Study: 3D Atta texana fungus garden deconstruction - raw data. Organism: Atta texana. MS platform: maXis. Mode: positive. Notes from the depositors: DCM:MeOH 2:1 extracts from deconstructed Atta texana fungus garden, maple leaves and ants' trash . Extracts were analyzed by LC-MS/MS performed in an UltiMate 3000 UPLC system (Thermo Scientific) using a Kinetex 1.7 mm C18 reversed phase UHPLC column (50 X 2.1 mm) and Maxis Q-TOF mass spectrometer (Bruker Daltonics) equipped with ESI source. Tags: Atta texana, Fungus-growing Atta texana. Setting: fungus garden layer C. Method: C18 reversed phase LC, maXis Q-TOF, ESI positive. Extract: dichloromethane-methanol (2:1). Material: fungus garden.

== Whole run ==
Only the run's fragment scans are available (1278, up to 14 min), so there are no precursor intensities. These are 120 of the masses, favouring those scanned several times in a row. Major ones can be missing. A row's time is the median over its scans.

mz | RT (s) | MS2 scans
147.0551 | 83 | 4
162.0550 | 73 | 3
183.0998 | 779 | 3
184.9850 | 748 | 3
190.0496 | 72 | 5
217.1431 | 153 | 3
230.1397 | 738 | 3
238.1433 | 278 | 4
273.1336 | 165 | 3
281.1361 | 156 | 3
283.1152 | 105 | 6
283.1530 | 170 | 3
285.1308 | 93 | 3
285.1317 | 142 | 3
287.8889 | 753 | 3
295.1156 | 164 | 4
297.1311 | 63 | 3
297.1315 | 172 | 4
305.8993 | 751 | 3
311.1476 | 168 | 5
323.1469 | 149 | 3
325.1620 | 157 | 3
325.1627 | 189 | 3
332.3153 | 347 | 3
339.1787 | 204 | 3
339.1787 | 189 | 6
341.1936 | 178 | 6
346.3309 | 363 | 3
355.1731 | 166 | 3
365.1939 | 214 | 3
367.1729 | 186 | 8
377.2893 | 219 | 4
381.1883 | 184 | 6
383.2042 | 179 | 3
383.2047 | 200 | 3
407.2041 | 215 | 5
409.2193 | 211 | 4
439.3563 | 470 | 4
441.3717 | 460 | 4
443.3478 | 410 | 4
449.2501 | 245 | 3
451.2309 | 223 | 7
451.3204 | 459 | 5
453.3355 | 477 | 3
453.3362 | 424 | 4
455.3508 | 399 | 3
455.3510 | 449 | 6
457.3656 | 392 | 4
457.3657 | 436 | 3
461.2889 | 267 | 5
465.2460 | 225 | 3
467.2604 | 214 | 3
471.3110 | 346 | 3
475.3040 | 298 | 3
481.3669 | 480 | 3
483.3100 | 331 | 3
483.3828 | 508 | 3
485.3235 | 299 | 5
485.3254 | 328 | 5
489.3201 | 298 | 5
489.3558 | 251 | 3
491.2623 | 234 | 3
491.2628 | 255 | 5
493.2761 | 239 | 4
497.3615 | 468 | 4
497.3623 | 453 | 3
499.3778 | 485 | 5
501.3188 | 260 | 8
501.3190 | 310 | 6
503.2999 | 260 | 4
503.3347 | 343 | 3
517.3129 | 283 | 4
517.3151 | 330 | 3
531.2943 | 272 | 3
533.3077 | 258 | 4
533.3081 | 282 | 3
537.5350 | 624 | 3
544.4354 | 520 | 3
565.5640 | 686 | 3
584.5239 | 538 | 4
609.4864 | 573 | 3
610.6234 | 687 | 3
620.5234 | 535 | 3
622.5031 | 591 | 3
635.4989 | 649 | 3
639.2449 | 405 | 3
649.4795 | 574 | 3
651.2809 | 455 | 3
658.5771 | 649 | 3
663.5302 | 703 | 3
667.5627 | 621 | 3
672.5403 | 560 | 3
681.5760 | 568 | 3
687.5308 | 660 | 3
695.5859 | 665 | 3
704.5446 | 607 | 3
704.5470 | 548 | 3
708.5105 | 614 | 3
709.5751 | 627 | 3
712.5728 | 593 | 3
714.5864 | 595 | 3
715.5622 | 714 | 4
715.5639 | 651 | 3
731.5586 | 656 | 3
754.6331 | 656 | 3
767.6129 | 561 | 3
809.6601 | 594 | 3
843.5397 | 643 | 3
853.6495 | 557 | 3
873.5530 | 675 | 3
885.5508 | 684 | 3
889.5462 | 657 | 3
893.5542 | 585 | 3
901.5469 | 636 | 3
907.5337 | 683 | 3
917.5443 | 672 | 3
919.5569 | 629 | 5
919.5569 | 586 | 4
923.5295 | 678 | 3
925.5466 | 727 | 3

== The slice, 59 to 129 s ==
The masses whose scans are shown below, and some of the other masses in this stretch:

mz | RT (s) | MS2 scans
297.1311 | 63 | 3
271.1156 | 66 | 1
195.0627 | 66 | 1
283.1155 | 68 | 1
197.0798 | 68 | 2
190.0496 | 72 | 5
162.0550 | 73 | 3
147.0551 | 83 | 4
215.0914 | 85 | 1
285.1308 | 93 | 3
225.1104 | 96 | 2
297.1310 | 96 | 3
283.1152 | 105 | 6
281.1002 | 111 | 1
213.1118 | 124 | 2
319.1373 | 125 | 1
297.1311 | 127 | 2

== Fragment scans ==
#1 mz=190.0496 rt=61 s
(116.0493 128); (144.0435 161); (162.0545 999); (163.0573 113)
Likely Kynurenic acid, O=C(O)c1cc(=O)c2ccccc2[nH]1 (C10H7NO3, [M+H]+). (p = 0.80). Likely class: Quinolines and derivatives.
Peak formulas, by exact mass: 116.0493: C8H6N+ (C2H2O3 lost); 144.0435: C9H6NO+ (CH2O2 lost); 162.0545: C9H8NO2+ (CO lost)
Chance of each structure for C10H7NO3 [M+H]+: Kynurenic acid, O=C(O)c1cc(=O)c2ccccc2[nH]1: 80%; 8-hydroxy-2-quinolinecarboxylic acid, O=C(O)c1ccc2cccc(O)c2n1: 5%; something else: 15%

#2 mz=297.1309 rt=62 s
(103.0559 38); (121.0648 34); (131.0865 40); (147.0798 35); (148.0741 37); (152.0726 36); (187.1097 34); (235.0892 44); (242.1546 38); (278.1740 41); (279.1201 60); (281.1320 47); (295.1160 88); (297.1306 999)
Best ion formula, uncertain: C13H22NaO6+.

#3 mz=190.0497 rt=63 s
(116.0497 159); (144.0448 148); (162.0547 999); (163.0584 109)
Likely Kynurenic acid, O=C(O)c1cc(=O)c2ccccc2[nH]1 (C10H7NO3, [M+H]+). (p = 0.80). Likely class: Quinolines and derivatives.
Peak formulas, by exact mass: 116.0497: C8H6N+ (C2H2O3 lost); 144.0448: C9H6NO+ (CH2O2 lost); 162.0547: C9H8NO2+ (CO lost)
Chance of each structure for C10H7NO3 [M+H]+: Kynurenic acid, O=C(O)c1cc(=O)c2ccccc2[nH]1: 80%; 8-hydroxy-2-quinolinecarboxylic acid, O=C(O)c1ccc2cccc(O)c2n1: 5%; something else: 15%

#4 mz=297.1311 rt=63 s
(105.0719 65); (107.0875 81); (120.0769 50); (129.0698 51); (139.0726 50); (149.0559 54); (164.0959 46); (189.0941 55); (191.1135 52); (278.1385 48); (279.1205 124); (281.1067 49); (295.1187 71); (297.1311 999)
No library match. No formula scored well. Mass differences fit H2O to 279.1205. By mass alone: 129.0698 C10H9+.

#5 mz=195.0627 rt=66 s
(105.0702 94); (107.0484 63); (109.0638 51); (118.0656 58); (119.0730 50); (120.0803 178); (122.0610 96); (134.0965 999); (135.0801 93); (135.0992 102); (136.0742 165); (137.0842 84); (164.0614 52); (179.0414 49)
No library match. No formula scored well. By mass alone: 118.0656 C8H8N+.

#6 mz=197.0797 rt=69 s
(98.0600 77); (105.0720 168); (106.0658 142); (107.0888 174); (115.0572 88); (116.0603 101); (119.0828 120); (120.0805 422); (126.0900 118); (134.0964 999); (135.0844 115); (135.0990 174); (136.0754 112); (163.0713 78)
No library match. No formula scored well. By mass alone: 134.0964 C9H12N+, 120.0805 C8H10N+, 106.0658 C7H8N+.

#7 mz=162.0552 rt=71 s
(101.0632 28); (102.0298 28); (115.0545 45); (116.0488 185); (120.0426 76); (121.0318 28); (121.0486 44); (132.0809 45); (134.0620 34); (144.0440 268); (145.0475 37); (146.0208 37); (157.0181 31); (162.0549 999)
Ion formula C9H8NO2+; adduct and structure open. This scan alone may not settle the call.

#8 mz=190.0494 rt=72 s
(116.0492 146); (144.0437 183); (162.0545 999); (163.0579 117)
Likely Kynurenic acid, O=C(O)c1cc(=O)c2ccccc2[nH]1 (C10H7NO3, [M+H]+). (p = 0.80). Likely class: Quinolines and derivatives.
Peak formulas, by exact mass: 116.0492: C8H6N+ (C2H2O3 lost); 144.0437: C9H6NO+ (CH2O2 lost); 162.0545: C9H8NO2+ (CO lost)
Chance of each structure for C10H7NO3 [M+H]+: Kynurenic acid, O=C(O)c1cc(=O)c2ccccc2[nH]1: 80%; 8-hydroxy-2-quinolinecarboxylic acid, O=C(O)c1ccc2cccc(O)c2n1: 5%; something else: 15%

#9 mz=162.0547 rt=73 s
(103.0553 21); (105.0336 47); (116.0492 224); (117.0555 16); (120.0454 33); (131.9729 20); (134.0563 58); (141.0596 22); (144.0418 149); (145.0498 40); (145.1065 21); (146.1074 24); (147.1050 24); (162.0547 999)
Ion formula C9H8NO2+; adduct and structure open. This scan alone may not settle the call.

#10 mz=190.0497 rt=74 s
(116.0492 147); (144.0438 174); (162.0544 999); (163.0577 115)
Likely Kynurenic acid, O=C(O)c1cc(=O)c2ccccc2[nH]1 (C10H7NO3, [M+H]+). (p = 0.80). Likely class: Quinolines and derivatives.
Peak formulas, by exact mass: 116.0492: C8H6N+ (C2H2O3 lost); 144.0438: C9H6NO+ (CH2O2 lost); 162.0544: C9H8NO2+ (CO lost)
Chance of each structure for C10H7NO3 [M+H]+: Kynurenic acid, O=C(O)c1cc(=O)c2ccccc2[nH]1: 80%; 8-hydroxy-2-quinolinecarboxylic acid, O=C(O)c1ccc2cccc(O)c2n1: 5%; something else: 15%

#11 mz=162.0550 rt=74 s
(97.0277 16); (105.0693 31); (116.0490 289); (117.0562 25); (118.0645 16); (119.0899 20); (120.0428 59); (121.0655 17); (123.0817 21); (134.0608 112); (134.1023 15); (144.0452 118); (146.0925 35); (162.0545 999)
Likely formula C9H7NO2 ([M+H]+, ion C9H8NO2+). This scan alone may not settle the call. (p = 0.92).
Peak formulas, by exact mass: 97.0277: C5H5O2+ (C4H3N lost); 116.0490: C8H6N+ (CH2O2 lost); 118.0645: C8H8N+ (CO2 lost); 134.0608: C8H8NO+ (CO lost); 144.0452: C9H6NO+ (H2O lost); 162.0545: C9H8NO2+ precursor
Chance of each structure for C9H7NO2 [M+H]+: 2,8-Quinolinediol, O=c1ccc2cccc(O)c2[nH]1: 26%; 3-hydroxy-1H-quinolin-2-one, O=c1[nH]c2ccccc2cc1O: 7%; 2,4-Quinolinediol, Oc1cc(O)c2ccccc2n1: 4%; something else: 63%

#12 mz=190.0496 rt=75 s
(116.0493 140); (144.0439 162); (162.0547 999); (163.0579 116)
Likely Kynurenic acid, O=C(O)c1cc(=O)c2ccccc2[nH]1 (C10H7NO3, [M+H]+). (p = 0.80). Likely class: Quinolines and derivatives.
Peak formulas, by exact mass: 116.0493: C8H6N+ (C2H2O3 lost); 144.0439: C9H6NO+ (CH2O2 lost); 162.0547: C9H8NO2+ (CO lost)
Chance of each structure for C10H7NO3 [M+H]+: Kynurenic acid, O=C(O)c1cc(=O)c2ccccc2[nH]1: 80%; 8-hydroxy-2-quinolinecarboxylic acid, O=C(O)c1ccc2cccc(O)c2n1: 5%; something else: 15%

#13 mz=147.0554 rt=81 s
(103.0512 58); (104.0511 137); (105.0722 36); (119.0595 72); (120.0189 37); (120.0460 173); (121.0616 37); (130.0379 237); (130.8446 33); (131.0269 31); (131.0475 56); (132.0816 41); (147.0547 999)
Best ion formula, uncertain: C8H7N2O+.

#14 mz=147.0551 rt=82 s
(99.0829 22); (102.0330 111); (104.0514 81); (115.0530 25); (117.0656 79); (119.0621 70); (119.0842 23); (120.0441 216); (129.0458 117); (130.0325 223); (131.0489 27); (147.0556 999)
Best ion formula, uncertain: C8H7N2O+. This scan alone may not settle the call.

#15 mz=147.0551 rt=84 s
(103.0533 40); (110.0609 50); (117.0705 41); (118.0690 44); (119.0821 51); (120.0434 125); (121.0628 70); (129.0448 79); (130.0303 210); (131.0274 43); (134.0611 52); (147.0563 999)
Likely formula C8H6N2O ([M+H]+, ion C8H7N2O+).

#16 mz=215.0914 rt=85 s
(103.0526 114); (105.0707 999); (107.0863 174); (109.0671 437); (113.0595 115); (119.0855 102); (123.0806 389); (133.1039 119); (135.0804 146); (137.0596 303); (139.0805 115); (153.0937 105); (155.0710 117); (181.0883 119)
Ion formula C10H15O5+; adduct and structure open. (p = 0.95).
Peak formulas, by exact mass: 105.0707: C8H9+; 107.0863: C8H11+; 113.0595: C6H9O2+; 119.0855: C9H11+ (CH4O5 lost); 123.0806: C8H11O+ (C2H4O4 lost); 135.0804: C9H11O+ (CH4O4 lost); 137.0596: C8H9O2+ (C2H6O3 lost); 155.0710: C8H11O3+ (C2H4O2 lost)

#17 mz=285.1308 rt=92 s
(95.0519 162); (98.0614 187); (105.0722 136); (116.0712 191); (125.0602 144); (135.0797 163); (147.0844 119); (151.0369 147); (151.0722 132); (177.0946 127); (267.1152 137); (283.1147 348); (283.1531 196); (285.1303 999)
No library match. No formula scored well. By mass alone: 116.0712 C5H10NO2+.

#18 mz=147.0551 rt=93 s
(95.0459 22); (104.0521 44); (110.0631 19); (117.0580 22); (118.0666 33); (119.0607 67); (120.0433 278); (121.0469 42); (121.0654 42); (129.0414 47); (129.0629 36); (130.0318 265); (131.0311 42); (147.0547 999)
Likely formula C8H6N2O ([M+H]+, ion C8H7N2O+).

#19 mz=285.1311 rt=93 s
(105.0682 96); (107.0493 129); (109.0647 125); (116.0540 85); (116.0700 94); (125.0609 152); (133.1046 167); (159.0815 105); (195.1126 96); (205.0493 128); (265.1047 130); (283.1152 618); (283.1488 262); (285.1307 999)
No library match. No formula scored well. Mass differences fit C6H12O6 to 105.0682. By mass alone: 116.0700 C5H10NO2+, 109.0647 C7H9O+, 107.0493 C7H7O+.

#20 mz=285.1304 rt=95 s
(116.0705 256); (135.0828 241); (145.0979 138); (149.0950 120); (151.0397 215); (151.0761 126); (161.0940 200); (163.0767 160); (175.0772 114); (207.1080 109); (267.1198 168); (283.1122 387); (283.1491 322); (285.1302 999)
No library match. No formula scored well. Mass differences fit H2O to 267.1198. By mass alone: 116.0705 C5H10NO2+.

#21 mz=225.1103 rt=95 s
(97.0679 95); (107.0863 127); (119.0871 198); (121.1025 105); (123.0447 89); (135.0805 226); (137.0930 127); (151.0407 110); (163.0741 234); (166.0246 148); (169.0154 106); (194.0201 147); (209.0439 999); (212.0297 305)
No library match. No formula scored well. By mass alone: 135.0805 C9H11O+.

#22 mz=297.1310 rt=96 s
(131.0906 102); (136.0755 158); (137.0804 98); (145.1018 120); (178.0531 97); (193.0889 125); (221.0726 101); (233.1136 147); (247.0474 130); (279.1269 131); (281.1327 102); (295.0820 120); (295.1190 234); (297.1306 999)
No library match. No formula scored well.

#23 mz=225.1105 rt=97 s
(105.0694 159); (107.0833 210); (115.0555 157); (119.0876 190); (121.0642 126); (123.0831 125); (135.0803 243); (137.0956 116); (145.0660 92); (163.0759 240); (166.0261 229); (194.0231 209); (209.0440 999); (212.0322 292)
Best ion formula, uncertain: C12H17O4+. This spectrum alone may not be enough to confirm it. Some main peaks are unassigned, so the spectrum may be mixed.

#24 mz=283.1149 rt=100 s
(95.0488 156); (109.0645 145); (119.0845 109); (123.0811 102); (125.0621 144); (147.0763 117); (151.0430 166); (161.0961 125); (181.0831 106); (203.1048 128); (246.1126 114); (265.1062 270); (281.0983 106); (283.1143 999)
Best ion formula, uncertain: C12H20NaO6+.

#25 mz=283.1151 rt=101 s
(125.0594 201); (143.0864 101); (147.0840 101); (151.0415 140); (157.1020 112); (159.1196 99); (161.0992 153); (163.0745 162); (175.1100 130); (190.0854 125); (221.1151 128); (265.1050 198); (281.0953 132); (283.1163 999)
Best ion formula, uncertain: C12H20NaO6+.

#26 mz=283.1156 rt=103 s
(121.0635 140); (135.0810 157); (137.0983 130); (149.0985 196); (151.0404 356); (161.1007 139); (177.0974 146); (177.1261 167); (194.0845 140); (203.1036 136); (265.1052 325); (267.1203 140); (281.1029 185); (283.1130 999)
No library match. No formula scored well. Mass differences fit H2O to 265.1052, C6H10O5 to 121.0635.

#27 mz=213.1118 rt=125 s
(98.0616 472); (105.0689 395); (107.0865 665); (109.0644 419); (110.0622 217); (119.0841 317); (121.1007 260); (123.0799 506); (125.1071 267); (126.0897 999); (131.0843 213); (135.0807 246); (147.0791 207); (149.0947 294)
Ion formula C11H17O4+; adduct and structure open. This scan alone may not settle the call.

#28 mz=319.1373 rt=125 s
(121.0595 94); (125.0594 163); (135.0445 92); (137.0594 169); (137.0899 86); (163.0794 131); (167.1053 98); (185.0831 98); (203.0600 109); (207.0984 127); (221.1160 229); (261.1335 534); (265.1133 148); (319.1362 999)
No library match. No formula scored well.

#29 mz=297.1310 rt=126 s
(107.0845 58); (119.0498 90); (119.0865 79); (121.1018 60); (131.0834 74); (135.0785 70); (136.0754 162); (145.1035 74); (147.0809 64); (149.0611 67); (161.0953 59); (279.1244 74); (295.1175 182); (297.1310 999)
Best ion formula, uncertain: C13H22NaO6+. This scan alone may not settle the call.

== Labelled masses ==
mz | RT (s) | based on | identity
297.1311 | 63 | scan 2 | tentatively C13H22NaO6+
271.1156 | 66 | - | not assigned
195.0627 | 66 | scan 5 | not assigned
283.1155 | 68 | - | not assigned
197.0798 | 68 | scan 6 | not assigned
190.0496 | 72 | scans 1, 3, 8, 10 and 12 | likely Kynurenic acid, C10H7NO3 [M+H]+
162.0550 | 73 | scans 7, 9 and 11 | probably C9H7NO2 [M+H]+
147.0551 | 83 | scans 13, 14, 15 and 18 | probably C8H6N2O [M+H]+
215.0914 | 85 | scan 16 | C10H15O5+
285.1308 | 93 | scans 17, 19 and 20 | not assigned
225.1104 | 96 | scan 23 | tentatively C12H17O4+ (the spectrum may be mixed)
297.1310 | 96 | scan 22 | not assigned
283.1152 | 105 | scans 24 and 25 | tentatively C12H20NaO6+
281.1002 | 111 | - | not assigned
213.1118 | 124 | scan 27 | probably C11H17O4+
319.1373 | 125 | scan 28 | not assigned
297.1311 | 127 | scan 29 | tentatively C13H22NaO6+